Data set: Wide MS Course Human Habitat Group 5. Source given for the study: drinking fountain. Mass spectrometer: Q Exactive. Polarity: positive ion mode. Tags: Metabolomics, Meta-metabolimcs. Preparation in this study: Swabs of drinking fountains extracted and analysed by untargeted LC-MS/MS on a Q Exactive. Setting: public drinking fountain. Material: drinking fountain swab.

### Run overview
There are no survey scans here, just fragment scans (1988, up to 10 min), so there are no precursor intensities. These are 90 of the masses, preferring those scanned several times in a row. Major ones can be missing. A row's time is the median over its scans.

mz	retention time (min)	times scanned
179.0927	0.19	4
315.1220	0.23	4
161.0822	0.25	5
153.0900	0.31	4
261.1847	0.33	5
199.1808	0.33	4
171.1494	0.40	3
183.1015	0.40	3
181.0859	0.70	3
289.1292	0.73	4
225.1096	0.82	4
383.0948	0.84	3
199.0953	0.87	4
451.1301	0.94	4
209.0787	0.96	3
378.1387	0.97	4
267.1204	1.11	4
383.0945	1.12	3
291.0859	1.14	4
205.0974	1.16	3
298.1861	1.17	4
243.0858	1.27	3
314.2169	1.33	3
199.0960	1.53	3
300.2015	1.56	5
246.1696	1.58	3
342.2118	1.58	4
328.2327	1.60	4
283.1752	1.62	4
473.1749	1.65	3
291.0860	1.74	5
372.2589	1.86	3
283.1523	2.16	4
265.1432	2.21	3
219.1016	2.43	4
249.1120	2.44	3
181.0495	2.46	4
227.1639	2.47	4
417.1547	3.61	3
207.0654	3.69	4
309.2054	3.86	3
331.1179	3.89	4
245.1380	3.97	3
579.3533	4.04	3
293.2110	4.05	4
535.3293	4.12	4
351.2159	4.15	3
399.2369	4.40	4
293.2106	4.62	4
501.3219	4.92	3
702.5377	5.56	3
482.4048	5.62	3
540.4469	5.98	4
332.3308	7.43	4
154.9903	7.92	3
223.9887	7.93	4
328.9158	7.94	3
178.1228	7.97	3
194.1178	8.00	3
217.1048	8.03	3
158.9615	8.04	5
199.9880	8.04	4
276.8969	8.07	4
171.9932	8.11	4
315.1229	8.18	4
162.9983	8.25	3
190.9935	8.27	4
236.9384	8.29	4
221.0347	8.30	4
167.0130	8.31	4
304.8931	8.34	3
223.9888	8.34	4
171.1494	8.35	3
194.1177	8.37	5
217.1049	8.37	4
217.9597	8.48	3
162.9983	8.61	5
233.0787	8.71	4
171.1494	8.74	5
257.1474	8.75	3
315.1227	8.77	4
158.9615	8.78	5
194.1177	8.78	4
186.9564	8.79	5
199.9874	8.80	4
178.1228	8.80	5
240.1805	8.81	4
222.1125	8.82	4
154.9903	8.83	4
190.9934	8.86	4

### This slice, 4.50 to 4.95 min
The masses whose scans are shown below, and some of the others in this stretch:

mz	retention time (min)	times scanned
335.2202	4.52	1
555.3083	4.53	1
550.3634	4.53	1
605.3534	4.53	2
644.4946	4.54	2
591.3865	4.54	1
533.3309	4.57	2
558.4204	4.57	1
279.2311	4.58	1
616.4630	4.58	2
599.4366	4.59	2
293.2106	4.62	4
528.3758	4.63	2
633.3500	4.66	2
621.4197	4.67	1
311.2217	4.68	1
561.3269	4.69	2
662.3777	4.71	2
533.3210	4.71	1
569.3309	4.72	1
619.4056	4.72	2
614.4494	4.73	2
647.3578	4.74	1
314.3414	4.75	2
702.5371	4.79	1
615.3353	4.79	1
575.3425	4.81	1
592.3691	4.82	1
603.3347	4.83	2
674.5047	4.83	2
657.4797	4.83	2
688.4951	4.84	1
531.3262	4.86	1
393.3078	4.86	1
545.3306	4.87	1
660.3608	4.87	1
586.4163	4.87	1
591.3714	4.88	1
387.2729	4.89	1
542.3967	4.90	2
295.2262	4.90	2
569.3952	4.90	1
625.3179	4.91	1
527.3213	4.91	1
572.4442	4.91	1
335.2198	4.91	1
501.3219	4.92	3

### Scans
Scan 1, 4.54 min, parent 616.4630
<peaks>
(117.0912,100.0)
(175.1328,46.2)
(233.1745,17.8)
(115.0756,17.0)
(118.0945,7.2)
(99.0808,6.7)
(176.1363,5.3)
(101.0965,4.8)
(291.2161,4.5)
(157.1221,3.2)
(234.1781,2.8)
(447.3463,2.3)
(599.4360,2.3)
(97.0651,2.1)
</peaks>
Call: [M+NH4]+ of C30H62O11: PPG (10), CC(O)COC(C)COC(C)COC(C)COC(C)COC(C)COC(C)COC(C)COC(C)COC(C)CO, or an isomer much like it. Estimated probability 0.95. Likely class: Organooxygen compounds.
Peak assignments: 99.0808 = C6H11O+; 101.0965 = C6H13O+; 115.0756 = C6H11O2+; 117.0912 = C6H13O2+; 175.1328 = C9H19O3+; 233.1745 = C12H25O4+; 291.2161 = C15H31O5+
Structure candidates for C30H62O11 [M+NH4]+, most likely first: PPG (10), CC(O)COC(C)COC(C)COC(C)COC(C)COC(C)COC(C)COC(C)COC(C)COC(C)CO 48%; CC(O)COC(C)COC(C)COC(C)COC(C)COCC(C)OCC(C)OCC(C)OCC(C)OCC(C)O 10%; something else 42%

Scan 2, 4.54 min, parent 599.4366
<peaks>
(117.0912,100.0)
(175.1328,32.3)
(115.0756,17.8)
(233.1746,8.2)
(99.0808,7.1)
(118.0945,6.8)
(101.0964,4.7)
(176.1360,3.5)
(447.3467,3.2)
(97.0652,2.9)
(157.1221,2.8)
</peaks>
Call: Comes out with scan 1, and together they fit one molecule, C30H62O11, as [M+NH4]+ there and [M+H]+ here. [M+H]+ of C30H62O11; best candidate, uncertain: PPG (10), CC(O)COC(C)COC(C)COC(C)COC(C)COC(C)COC(C)COC(C)COC(C)COC(C)CO. Estimated probability 0.51. Likely class: Organooxygen compounds.
Peak assignments: 99.0808 = C6H11O+; 101.0964 = C6H13O+; 115.0756 = C6H11O2+; 117.0912 = C6H13O2+; 175.1328 = C9H19O3+; 233.1746 = C12H25O4+
Structure candidates for C30H62O11 [M+H]+, most likely first: PPG (10), CC(O)COC(C)COC(C)COC(C)COC(C)COC(C)COC(C)COC(C)COC(C)COC(C)CO 51%; CC(O)COC(C)COC(C)COC(C)COC(C)COCC(C)OCC(C)OCC(C)OCC(C)OCC(C)O 9%; something else 40%

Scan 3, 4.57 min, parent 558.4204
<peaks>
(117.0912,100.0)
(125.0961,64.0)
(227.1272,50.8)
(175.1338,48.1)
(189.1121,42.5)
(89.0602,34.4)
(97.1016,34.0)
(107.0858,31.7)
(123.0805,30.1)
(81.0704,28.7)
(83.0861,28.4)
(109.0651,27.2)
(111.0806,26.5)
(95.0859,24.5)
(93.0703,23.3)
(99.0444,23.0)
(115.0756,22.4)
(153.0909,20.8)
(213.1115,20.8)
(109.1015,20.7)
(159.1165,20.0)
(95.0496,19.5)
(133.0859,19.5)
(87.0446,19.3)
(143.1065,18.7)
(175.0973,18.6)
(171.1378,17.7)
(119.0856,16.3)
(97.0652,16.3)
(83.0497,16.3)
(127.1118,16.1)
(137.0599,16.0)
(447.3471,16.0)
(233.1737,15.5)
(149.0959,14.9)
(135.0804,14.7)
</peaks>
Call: Likely PPG (9), CC(O)COC(C)COC(C)COC(C)COC(C)COC(C)COC(C)COC(C)COC(C)CO (C27H56O10, [M+NH4]+). Estimated probability 0.77.
Peak assignments: 81.0704 = C6H9+; 83.0497 = C5H7O+; 83.0861 = C6H11+; 87.0446 = C4H7O2+; 89.0602 = C4H9O2+ from *COC(C)CO; 93.0703 = C7H9+; 95.0496 = C6H7O+; 95.0859 = C7H11+; 97.0652 = C6H9O+; 97.1016 = C7H13+; 99.0444 = C5H7O2+; 107.0858 = C8H11+; 109.0651 = C7H9O+; 109.1015 = C8H13+; 111.0806 = C7H11O+; 115.0756 = C6H11O2+; 117.0912 = C6H13O2+; 119.0856 = C9H11+; 123.0805 = C8H11O+; 125.0961 = C8H13O+; 127.1118 = C8H15O+; 135.0804 = C9H11O+; 137.0599 = C8H9O2+; 143.1065 = C8H15O2+; 149.0959 = C10H13O+; 153.0909 = C9H13O2+; 159.1165 = C12H15+; 171.1378 = C10H19O2+; 175.0973 = C8H15O4+; 175.1338 = C9H19O3+; 189.1121 = C9H17O4+; 213.1115 = C11H17O4+; 227.1272 = C12H19O4+; 233.1737 = C12H25O4+
Structure candidates for C27H56O10 [M+NH4]+, most likely first: PPG (9), CC(O)COC(C)COC(C)COC(C)COC(C)COC(C)COC(C)COC(C)COC(C)CO 77%; something else 23%

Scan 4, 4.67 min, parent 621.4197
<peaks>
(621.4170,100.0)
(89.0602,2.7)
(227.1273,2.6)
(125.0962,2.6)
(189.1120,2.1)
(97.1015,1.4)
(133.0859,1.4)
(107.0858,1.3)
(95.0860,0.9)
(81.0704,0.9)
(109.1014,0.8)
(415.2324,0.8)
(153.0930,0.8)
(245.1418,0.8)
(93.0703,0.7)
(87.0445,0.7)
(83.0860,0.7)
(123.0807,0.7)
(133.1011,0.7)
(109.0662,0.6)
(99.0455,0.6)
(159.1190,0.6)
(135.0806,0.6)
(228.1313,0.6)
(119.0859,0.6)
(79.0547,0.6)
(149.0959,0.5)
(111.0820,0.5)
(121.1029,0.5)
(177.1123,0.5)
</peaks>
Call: [M+Na]+ of C30H62O11; a weak lead is PPG (10), CC(O)COC(C)COC(C)COC(C)COC(C)COC(C)COC(C)COC(C)COC(C)COC(C)CO or something close to it. Another ion of the same compound would help confirm this. Estimated probability 0.68.
Peak assignments: 79.0547 = C6H7+; 81.0704 = C6H9+; 83.0860 = C6H11+; 87.0445 = C4H7O2+; 89.0602 = C4H9O2+; 93.0703 = C7H9+; 95.0860 = C7H11+; 97.1015 = C7H13+; 107.0858 = C8H11+; 109.1014 = C8H13+; 119.0859 = C9H11+; 123.0807 = C8H11O+; 125.0962 = C8H13O+; 135.0806 = C9H11O+; 149.0959 = C10H13O+; 177.1123 = C8H17O4+; 189.1120 = C9H17O4+; 227.1273 = C12H19O4+; 621.4170 = C30H62NaO11+ (precursor)

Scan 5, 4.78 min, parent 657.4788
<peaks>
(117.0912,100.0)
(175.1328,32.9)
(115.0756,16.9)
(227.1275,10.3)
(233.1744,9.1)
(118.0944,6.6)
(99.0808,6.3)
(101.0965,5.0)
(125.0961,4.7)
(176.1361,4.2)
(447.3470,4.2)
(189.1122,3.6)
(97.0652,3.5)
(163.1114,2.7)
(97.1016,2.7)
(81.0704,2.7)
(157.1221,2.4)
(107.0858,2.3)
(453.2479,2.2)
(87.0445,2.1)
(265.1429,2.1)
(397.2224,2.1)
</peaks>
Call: Likely PPG (11), CC(O)COC(C)COC(C)COC(C)COC(C)COC(C)COC(C)COC(C)COC(C)COC(C)COC(C)CO (C33H68O12, [M+H]+). Estimated probability 0.82. Likely class: Organooxygen compounds. This scan alone may not settle the call.
Peak assignments: 99.0808 = C6H11O+; 101.0965 = C6H13O+; 115.0756 = C6H11O2+; 117.0912 = C6H13O2+; 125.0961 = C8H13O+; 175.1328 = C9H19O3+; 227.1275 = C12H19O4+; 233.1744 = C12H25O4+
Structure candidates for C33H68O12 [M+H]+, most likely first: PPG (11), CC(O)COC(C)COC(C)COC(C)COC(C)COC(C)COC(C)COC(C)COC(C)COC(C)COC(C)CO 82%; something else 18%

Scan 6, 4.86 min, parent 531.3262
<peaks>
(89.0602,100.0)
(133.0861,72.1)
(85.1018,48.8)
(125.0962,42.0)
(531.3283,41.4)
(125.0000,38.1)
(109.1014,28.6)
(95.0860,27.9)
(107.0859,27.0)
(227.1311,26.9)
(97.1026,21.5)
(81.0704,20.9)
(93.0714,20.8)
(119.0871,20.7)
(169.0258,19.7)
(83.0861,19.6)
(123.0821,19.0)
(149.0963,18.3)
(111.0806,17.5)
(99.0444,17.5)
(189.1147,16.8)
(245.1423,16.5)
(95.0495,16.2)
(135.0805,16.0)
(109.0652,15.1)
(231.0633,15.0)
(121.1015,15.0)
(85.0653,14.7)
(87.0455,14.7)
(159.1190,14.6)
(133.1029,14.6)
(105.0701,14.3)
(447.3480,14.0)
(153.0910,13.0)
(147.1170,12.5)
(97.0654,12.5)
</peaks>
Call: By mass alone: 149.0963 C10H13O+, 147.1170 C11H15+, 135.0805 C9H11O+, 125.0962 C8H13O+, 121.1015 C9H13+, 111.0806 C7H11O+, 109.1014 C8H13+, 109.0652 C7H9O+, 107.0859 C8H11+, 105.0701 C8H9+, 99.0444 C5H7O2+, 97.0654 C6H9O+, 95.0860 C7H11+, 95.0495 C6H7O+, 89.0602 C4H9O2+, 85.1018 C6H13+, 85.0653 C5H9O+, 83.0861 C6H11+, 81.0704 C6H9+. Often a marker: 89.0602 (polyethylene glycol unit); isomers are possible. No confident formula. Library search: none.

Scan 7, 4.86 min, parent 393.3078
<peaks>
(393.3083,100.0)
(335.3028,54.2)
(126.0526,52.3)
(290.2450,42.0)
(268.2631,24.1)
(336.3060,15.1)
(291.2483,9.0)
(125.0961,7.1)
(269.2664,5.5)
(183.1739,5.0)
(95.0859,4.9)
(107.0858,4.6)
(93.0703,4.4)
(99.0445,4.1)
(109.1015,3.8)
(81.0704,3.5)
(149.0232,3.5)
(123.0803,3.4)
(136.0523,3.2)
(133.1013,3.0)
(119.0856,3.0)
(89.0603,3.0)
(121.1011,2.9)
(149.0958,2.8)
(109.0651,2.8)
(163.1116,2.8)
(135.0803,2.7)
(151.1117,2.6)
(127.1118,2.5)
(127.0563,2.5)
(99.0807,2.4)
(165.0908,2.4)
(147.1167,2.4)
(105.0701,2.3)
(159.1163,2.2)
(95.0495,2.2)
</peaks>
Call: [M+Na]+ of C21H42N2O3; a weak lead is Myristamidopropyl betaine, CCCCCCCCCCCCCC(=O)NCCC[N+](C)(C)CC(=O)[O-] or something close to it. Estimated probability 0.69. Likely class: Carboxylic acids and derivatives.
Peak assignments: 81.0704 = C6H9+; 93.0703 = C7H9+; 95.0495 = C6H7O+; 95.0859 = C7H11+; 99.0445 = C5H7O2+; 99.0807 = C6H11O+; 105.0701 = C8H9+; 107.0858 = C8H11+; 109.0651 = C7H9O+; 109.1015 = C8H13+; 119.0856 = C9H11+; 121.1011 = C9H13+; 123.0803 = C8H11O+; 125.0961 = C8H13O+; 126.0526 = C4H9NNaO2+; 127.1118 = C8H15O+; 135.0803 = C9H11O+; 147.1167 = C11H15+; 149.0958 = C10H13O+; 151.1117 = C10H15O+; 159.1163 = C12H15+; 163.1116 = C11H15O+; 165.0908 = C10H13O2+; 183.1739 = C12H23O+; 268.2631 = C17H34NO+ (loss of C4H8NNaO2); 290.2450 = C17H33NNaO+ (loss of C4H9NO2); 335.3028 = C19H40N2NaO+ (loss of C2H2O2); 393.3083 = C21H42N2NaO3+ (precursor)

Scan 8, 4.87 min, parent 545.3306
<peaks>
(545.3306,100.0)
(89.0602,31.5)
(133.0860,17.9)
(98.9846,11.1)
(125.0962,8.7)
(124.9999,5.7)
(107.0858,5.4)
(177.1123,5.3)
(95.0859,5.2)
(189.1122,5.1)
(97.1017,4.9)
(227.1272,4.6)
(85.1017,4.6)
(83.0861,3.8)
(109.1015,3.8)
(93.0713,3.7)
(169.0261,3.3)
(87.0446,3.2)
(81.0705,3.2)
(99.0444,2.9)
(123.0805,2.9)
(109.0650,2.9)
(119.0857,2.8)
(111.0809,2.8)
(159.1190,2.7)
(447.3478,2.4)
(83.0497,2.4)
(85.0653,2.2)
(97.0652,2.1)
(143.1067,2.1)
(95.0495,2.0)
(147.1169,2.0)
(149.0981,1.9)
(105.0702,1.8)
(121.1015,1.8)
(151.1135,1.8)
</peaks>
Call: Tentative composition C28H49O10+. Another ion of the same compound would help confirm this. Estimated probability 0.80.
Peak assignments: 81.0705 = C6H9+; 83.0497 = C5H7O+; 83.0861 = C6H11+; 85.0653 = C5H9O+; 85.1017 = C6H13+; 87.0446 = C4H7O2+; 89.0602 = C4H9O2+; 95.0495 = C6H7O+; 95.0859 = C7H11+; 97.0652 = C6H9O+; 97.1017 = C7H13+; 99.0444 = C5H7O2+; 105.0702 = C8H9+; 107.0858 = C8H11+; 109.0650 = C7H9O+; 109.1015 = C8H13+; 111.0809 = C7H11O+; 119.0857 = C9H11+; 121.1015 = C9H13+; 123.0805 = C8H11O+; 125.0962 = C8H13O+; 143.1067 = C8H15O2+; 147.1169 = C11H15+; 177.1123 = C8H17O4+; 189.1122 = C9H17O4+; 227.1272 = C12H19O4+; 545.3306 = C28H49O10+ (precursor)

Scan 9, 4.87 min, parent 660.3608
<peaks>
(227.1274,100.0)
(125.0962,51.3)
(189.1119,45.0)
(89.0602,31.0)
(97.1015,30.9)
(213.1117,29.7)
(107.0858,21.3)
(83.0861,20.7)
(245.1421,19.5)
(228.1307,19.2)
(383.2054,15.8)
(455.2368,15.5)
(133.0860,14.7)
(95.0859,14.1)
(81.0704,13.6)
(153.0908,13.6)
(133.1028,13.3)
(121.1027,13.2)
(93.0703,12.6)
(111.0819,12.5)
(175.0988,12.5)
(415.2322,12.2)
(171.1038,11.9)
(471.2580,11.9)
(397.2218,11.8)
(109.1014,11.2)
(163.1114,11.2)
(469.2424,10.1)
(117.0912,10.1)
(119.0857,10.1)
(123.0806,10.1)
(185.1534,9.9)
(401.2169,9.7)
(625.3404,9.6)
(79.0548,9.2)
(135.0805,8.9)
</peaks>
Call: By mass alone: 135.0805 C9H11O+, 125.0962 C8H13O+, 123.0806 C8H11O+, 119.0857 C9H11+, 117.0912 C6H13O2+, 109.1014 C8H13+, 107.0858 C8H11+, 97.1015 C7H13+, 95.0859 C7H11+, 93.0703 C7H9+, 89.0602 C4H9O2+, 83.0861 C6H11+, 81.0704 C6H9+, 79.0548 C6H7+. Often a marker: 89.0602 (polyethylene glycol unit); isomers are possible. No confident formula. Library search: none.

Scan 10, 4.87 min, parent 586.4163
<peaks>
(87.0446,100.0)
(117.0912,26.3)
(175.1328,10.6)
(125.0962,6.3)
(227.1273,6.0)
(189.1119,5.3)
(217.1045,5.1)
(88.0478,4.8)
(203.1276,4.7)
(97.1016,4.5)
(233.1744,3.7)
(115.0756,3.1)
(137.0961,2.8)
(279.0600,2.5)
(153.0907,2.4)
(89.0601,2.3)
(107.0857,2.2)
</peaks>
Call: Tentative composition C28H60NO11+. Estimated probability 0.59.
Peak assignments: 87.0446 = C4H7O2+; 97.1016 = C7H13+; 117.0912 = C6H13O2+; 125.0962 = C8H13O+; 175.1328 = C9H19O3+; 189.1119 = C9H17O4+; 203.1276 = C10H19O4+; 227.1273 = C12H19O4+

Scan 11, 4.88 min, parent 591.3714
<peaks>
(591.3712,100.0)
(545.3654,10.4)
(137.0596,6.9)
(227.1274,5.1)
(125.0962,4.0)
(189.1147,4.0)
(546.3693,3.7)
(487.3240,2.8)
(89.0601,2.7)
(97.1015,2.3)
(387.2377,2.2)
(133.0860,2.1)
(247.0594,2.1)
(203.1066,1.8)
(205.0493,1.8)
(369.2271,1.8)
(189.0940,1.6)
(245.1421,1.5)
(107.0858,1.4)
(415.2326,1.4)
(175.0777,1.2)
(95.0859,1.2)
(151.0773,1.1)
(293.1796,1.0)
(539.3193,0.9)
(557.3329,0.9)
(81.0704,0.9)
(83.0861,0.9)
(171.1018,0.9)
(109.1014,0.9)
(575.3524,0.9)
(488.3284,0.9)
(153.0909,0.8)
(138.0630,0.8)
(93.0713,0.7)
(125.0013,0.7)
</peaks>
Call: Neutral losses: CH2O2 to 545.3654. By mass alone: 171.1018 C9H15O3+, 125.0962 C8H13O+, 109.1014 C8H13+, 107.0858 C8H11+, 97.1015 C7H13+, 95.0859 C7H11+, 89.0601 C4H9O2+, 83.0861 C6H11+, 81.0704 C6H9+. Often a marker: 89.0601 (polyethylene glycol unit); isomers are possible. No confident formula. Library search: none.

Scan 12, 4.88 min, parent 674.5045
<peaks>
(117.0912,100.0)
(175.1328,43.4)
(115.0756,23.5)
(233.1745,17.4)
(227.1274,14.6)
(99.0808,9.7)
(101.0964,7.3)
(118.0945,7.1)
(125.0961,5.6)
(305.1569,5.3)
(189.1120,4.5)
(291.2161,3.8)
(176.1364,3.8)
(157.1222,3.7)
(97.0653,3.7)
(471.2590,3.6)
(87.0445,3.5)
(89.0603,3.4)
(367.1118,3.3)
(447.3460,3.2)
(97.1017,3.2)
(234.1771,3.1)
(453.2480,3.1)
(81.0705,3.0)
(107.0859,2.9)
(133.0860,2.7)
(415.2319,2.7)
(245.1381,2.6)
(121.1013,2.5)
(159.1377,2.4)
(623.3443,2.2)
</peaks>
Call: Comes out with scan 5, and together they fit one molecule, C33H68O12, as [M+H]+ there and [M+NH4]+ here. [M+NH4]+ of C33H68O12; best candidate, uncertain: PPG (11), CC(O)COC(C)COC(C)COC(C)COC(C)COC(C)COC(C)COC(C)COC(C)COC(C)COC(C)CO. Estimated probability 0.51. Likely class: Organooxygen compounds.
Peak assignments: 99.0808 = C6H11O+; 101.0964 = C6H13O+; 115.0756 = C6H11O2+; 117.0912 = C6H13O2+; 125.0961 = C8H13O+; 175.1328 = C9H19O3+; 189.1120 = C9H17O4+; 227.1274 = C12H19O4+; 233.1745 = C12H25O4+
Structure candidates for C33H68O12 [M+NH4]+, most likely first: PPG (11), CC(O)COC(C)COC(C)COC(C)COC(C)COC(C)COC(C)COC(C)COC(C)COC(C)COC(C)CO 51%; something else 49%

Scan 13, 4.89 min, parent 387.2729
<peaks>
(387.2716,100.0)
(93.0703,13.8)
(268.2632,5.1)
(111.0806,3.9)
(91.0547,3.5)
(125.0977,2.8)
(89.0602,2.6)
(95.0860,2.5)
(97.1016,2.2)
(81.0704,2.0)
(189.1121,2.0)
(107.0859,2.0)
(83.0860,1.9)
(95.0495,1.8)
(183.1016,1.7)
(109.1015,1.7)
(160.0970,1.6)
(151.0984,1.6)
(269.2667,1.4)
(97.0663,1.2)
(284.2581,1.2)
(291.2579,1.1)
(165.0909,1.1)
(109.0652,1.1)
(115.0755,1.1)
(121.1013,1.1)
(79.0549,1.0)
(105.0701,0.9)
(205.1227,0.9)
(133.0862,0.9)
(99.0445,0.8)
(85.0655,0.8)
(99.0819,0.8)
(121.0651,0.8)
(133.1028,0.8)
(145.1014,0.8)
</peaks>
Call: By mass alone: 160.0970 C7H14NO3+, 145.1014 C11H13+, 121.1013 C9H13+, 121.0651 C8H9O+, 115.0755 C6H11O2+, 111.0806 C7H11O+, 109.1015 C8H13+, 109.0652 C7H9O+, 107.0859 C8H11+, 105.0701 C8H9+, 99.0445 C5H7O2+, 97.1016 C7H13+, 95.0860 C7H11+, 95.0495 C6H7O+, 93.0703 C7H9+, 91.0547 C7H7+, 89.0602 C4H9O2+, 85.0655 C5H9O+, 83.0860 C6H11+, 81.0704 C6H9+, 79.0549 C6H7+. Often a marker: 91.0547 (benzyl or tropylium), 89.0602 (polyethylene glycol unit); isomers are possible. No confident formula. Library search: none.

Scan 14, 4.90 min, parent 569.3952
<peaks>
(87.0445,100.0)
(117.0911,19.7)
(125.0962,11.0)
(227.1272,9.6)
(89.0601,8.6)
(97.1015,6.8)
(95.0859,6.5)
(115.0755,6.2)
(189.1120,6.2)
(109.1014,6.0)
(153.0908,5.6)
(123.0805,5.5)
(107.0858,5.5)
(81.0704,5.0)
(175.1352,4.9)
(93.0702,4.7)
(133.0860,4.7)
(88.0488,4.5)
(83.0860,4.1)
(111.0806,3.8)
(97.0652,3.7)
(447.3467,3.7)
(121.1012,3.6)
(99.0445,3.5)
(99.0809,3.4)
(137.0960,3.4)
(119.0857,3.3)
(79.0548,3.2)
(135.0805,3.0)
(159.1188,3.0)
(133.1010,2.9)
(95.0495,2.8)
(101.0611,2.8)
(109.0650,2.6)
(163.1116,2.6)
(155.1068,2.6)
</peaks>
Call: By mass alone: 125.0962 C8H13O+, 123.0805 C8H11O+, 117.0911 C6H13O2+, 115.0755 C6H11O2+, 109.1014 C8H13+, 107.0858 C8H11+, 97.1015 C7H13+, 95.0859 C7H11+, 89.0601 C4H9O2+, 87.0445 C4H7O2+. Candidate ion formulas, none certain: C34H53N2O5+, score 0.33. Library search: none.

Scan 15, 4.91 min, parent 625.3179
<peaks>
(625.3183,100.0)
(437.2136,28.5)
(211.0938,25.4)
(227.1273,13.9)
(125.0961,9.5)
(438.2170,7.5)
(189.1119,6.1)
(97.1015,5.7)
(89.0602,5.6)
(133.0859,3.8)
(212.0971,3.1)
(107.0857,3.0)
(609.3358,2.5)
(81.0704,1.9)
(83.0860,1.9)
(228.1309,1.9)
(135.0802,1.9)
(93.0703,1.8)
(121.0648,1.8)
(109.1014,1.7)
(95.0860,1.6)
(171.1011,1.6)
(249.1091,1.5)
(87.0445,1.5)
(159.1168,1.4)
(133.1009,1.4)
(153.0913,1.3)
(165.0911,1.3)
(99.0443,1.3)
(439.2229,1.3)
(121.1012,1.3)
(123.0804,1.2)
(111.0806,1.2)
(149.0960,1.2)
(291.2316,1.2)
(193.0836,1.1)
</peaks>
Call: Tentative composition C30H50NaO12+.
Peak assignments: 81.0704 = C6H9+; 83.0860 = C6H11+; 87.0445 = C4H7O2+; 89.0602 = C4H9O2+; 93.0703 = C7H9+; 95.0860 = C7H11+; 97.1015 = C7H13+; 99.0443 = C5H7O2+; 107.0857 = C8H11+; 109.1014 = C8H13+; 111.0806 = C7H11O+; 121.0648 = C8H9O+; 121.1012 = C9H13+; 123.0804 = C8H11O+; 125.0961 = C8H13O+; 135.0802 = C9H11O+; 149.0960 = C10H13O+; 153.0913 = C9H13O2+; 159.1168 = C12H15+; 165.0911 = C10H13O2+; 171.1011 = C9H15O3+; 189.1119 = C9H17O4+; 211.0938 = C9H16NaO4+; 227.1273 = C12H19O4+; 249.1091 = C12H18NaO4+; 291.2316 = C19H31O2+; 437.2136 = C21H34NaO8+ (loss of C9H16O4); 625.3183 = C30H50NaO12+ (precursor)

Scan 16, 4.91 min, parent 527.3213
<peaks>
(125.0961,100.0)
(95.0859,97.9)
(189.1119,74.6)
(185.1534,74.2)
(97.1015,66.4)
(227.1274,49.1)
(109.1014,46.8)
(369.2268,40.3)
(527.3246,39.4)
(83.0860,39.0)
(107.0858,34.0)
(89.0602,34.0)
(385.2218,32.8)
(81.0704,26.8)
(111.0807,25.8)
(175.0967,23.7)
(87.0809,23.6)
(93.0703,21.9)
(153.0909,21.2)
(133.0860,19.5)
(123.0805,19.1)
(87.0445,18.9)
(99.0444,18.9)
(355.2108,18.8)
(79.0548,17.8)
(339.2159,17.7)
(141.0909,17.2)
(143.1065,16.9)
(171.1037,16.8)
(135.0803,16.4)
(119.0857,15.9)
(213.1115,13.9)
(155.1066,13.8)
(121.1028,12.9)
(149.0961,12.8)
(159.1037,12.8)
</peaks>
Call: Candidate ion formulas, none certain: C28H47O9+, score 0.80. If C28H47O9+: peaks explained: 385.2218 C20H33O7+, 369.2268 C20H33O6+, 355.2108 C19H31O6+, 339.2159 C19H31O5+, 227.1274 C12H19O4+, 213.1115 C11H17O4+, 189.1119 C9H17O4+, 185.1534 C11H21O2+, 175.0967 C8H15O4+, 155.1066 C9H15O2+, 153.0909 C9H13O2+, 149.0961 C10H13O+, 143.1065 C8H15O2+, 141.0909 C8H13O2+, 135.0803 C9H11O+, 125.0961 C8H13O+, 123.0805 C8H11O+, 119.0857 C9H11+, 111.0807 C7H11O+, 109.1014 C8H13+, 107.0858 C8H11+, 99.0444 C5H7O2+, 97.1015 C7H13+, 95.0859 C7H11+, 93.0703 C7H9+, 89.0602 C4H9O2+, 87.0809 C5H11O+, 87.0445 C4H7O2+, 83.0860 C6H11+, 81.0704 C6H9+, 79.0548 C6H7+. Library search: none.

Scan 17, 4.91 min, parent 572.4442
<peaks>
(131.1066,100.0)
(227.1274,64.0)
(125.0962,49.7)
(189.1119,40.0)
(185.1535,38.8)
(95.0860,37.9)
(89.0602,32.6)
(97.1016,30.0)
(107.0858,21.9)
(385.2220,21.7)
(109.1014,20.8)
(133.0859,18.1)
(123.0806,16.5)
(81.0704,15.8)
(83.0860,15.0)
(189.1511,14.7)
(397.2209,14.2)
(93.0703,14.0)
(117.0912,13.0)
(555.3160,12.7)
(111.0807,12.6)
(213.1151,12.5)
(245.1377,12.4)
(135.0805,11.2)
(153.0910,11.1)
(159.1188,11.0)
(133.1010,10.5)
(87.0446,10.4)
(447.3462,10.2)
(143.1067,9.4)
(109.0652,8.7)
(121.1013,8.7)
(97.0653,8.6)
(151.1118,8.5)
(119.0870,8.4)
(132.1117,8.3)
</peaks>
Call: By mass alone: 151.1118 C10H15O+, 143.1067 C8H15O2+, 135.0805 C9H11O+, 131.1066 C7H15O2+, 125.0962 C8H13O+, 123.0806 C8H11O+, 121.1013 C9H13+, 117.0912 C6H13O2+, 111.0807 C7H11O+, 109.1014 C8H13+, 109.0652 C7H9O+, 107.0858 C8H11+, 97.1016 C7H13+, 97.0653 C6H9O+, 95.0860 C7H11+, 93.0703 C7H9+, 89.0602 C4H9O2+, 87.0446 C4H7O2+, 83.0860 C6H11+, 81.0704 C6H9+. Often a marker: 89.0602 (polyethylene glycol unit); isomers are possible. No confident formula. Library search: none.

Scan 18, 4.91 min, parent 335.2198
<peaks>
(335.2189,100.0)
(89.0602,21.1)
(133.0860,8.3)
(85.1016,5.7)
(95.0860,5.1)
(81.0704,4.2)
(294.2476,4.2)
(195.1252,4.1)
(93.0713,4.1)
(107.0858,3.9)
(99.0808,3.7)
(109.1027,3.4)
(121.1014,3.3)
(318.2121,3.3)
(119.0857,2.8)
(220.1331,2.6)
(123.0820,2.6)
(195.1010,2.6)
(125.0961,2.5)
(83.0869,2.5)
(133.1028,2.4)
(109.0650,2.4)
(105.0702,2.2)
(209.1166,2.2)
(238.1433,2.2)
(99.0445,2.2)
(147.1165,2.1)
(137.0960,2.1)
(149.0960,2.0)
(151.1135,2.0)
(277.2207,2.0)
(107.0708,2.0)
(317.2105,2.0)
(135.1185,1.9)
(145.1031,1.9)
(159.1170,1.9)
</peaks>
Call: Tentative composition C18H32NaO4+. Estimated probability 0.77.
Peak assignments: 81.0704 = C6H9+; 85.1016 = C6H13+; 95.0860 = C7H11+; 99.0445 = C5H7O2+; 99.0808 = C6H11O+; 105.0702 = C8H9+; 107.0708 = C4H11O3+; 107.0858 = C8H11+; 109.0650 = C7H9O+; 119.0857 = C9H11+; 121.1014 = C9H13+; 125.0961 = C8H13O+; 137.0960 = C9H13O+ (loss of C9H19NaO3); 147.1165 = C11H15+; 149.0960 = C10H13O+; 159.1170 = C12H15+; 195.1010 = C11H15O3+; 209.1166 = C12H17O3+; 317.2105 = C18H30NaO3+ (loss of H2O); 335.2189 = C18H32NaO4+ (precursor)

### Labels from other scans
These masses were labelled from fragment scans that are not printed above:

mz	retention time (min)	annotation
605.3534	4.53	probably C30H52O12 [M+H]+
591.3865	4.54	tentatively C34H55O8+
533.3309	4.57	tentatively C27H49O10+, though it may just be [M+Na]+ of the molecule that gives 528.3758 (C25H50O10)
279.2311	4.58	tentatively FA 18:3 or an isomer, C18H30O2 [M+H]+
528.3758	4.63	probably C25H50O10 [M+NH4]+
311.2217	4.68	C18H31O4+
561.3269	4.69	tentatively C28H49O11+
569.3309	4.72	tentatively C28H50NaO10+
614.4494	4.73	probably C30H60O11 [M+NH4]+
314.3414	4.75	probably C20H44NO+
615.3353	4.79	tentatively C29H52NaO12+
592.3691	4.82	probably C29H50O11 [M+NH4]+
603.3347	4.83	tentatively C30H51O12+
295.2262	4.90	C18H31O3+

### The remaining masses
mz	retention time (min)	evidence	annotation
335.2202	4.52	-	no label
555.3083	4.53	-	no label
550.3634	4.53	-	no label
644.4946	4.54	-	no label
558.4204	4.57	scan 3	likely PPG (9), C27H56O10 [M+NH4]+, usually a lab contaminant
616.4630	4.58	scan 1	PPG (10) or an isomer, C30H62O11 [M+NH4]+, usually a lab contaminant
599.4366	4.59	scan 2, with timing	probably [M+H]+ of the molecule that gives 616.4630 (PPG (10) or an isomer), usually a lab contaminant
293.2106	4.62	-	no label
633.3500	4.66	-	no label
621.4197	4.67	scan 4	tentatively PPG (10) or an isomer, C30H62O11 [M+Na]+, usually a lab contaminant
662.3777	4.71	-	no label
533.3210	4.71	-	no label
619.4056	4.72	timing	probably [M+Na]+ of the molecule that gives 614.4494 (C30H60O11)
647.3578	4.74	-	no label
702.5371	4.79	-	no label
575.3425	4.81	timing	probably [M+H]+ of the molecule that gives 592.3691 (C29H50O11)
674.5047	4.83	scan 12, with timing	probably [M+NH4]+ of the molecule that gives 657.4797 (likely PPG (11)), usually a lab contaminant
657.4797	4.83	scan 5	likely PPG (11), C33H68O12 [M+H]+, usually a lab contaminant
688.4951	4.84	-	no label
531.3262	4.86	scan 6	no label
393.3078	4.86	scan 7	tentatively Myristamidopropyl betaine or an isomer, C21H42N2O3 [M+Na]+, usually a lab contaminant
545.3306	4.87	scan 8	tentatively C28H49O10+
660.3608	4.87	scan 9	no label
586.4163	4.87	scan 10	tentatively C28H60NO11+
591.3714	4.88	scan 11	no label
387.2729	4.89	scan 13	no label
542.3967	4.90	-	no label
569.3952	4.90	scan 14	no label
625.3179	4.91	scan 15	tentatively C30H50NaO12+
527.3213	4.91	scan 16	no label
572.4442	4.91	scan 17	no label
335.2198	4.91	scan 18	tentatively C18H32NaO4+
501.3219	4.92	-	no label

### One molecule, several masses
- At 4.58 min, 2 masses probably come from one molecule, PPG (10) or an isomer (C30H62O11), usually a lab contaminant: 616.4630 [M+NH4]+ and 599.4366 [M+H]+.
- At 4.73 min, 2 masses probably come from one molecule, C30H60O11: 614.4494 [M+NH4]+ and 619.4056 [M+Na]+.
- At 4.82 min, 2 masses probably come from one molecule, C29H50O11: 592.3691 [M+NH4]+ and 575.3425 [M+H]+.
- At 4.83 min, 2 masses probably come from one molecule, likely PPG (11) (C33H68O12), usually a lab contaminant: 657.4797 [M+H]+ and 674.5047 [M+NH4]+.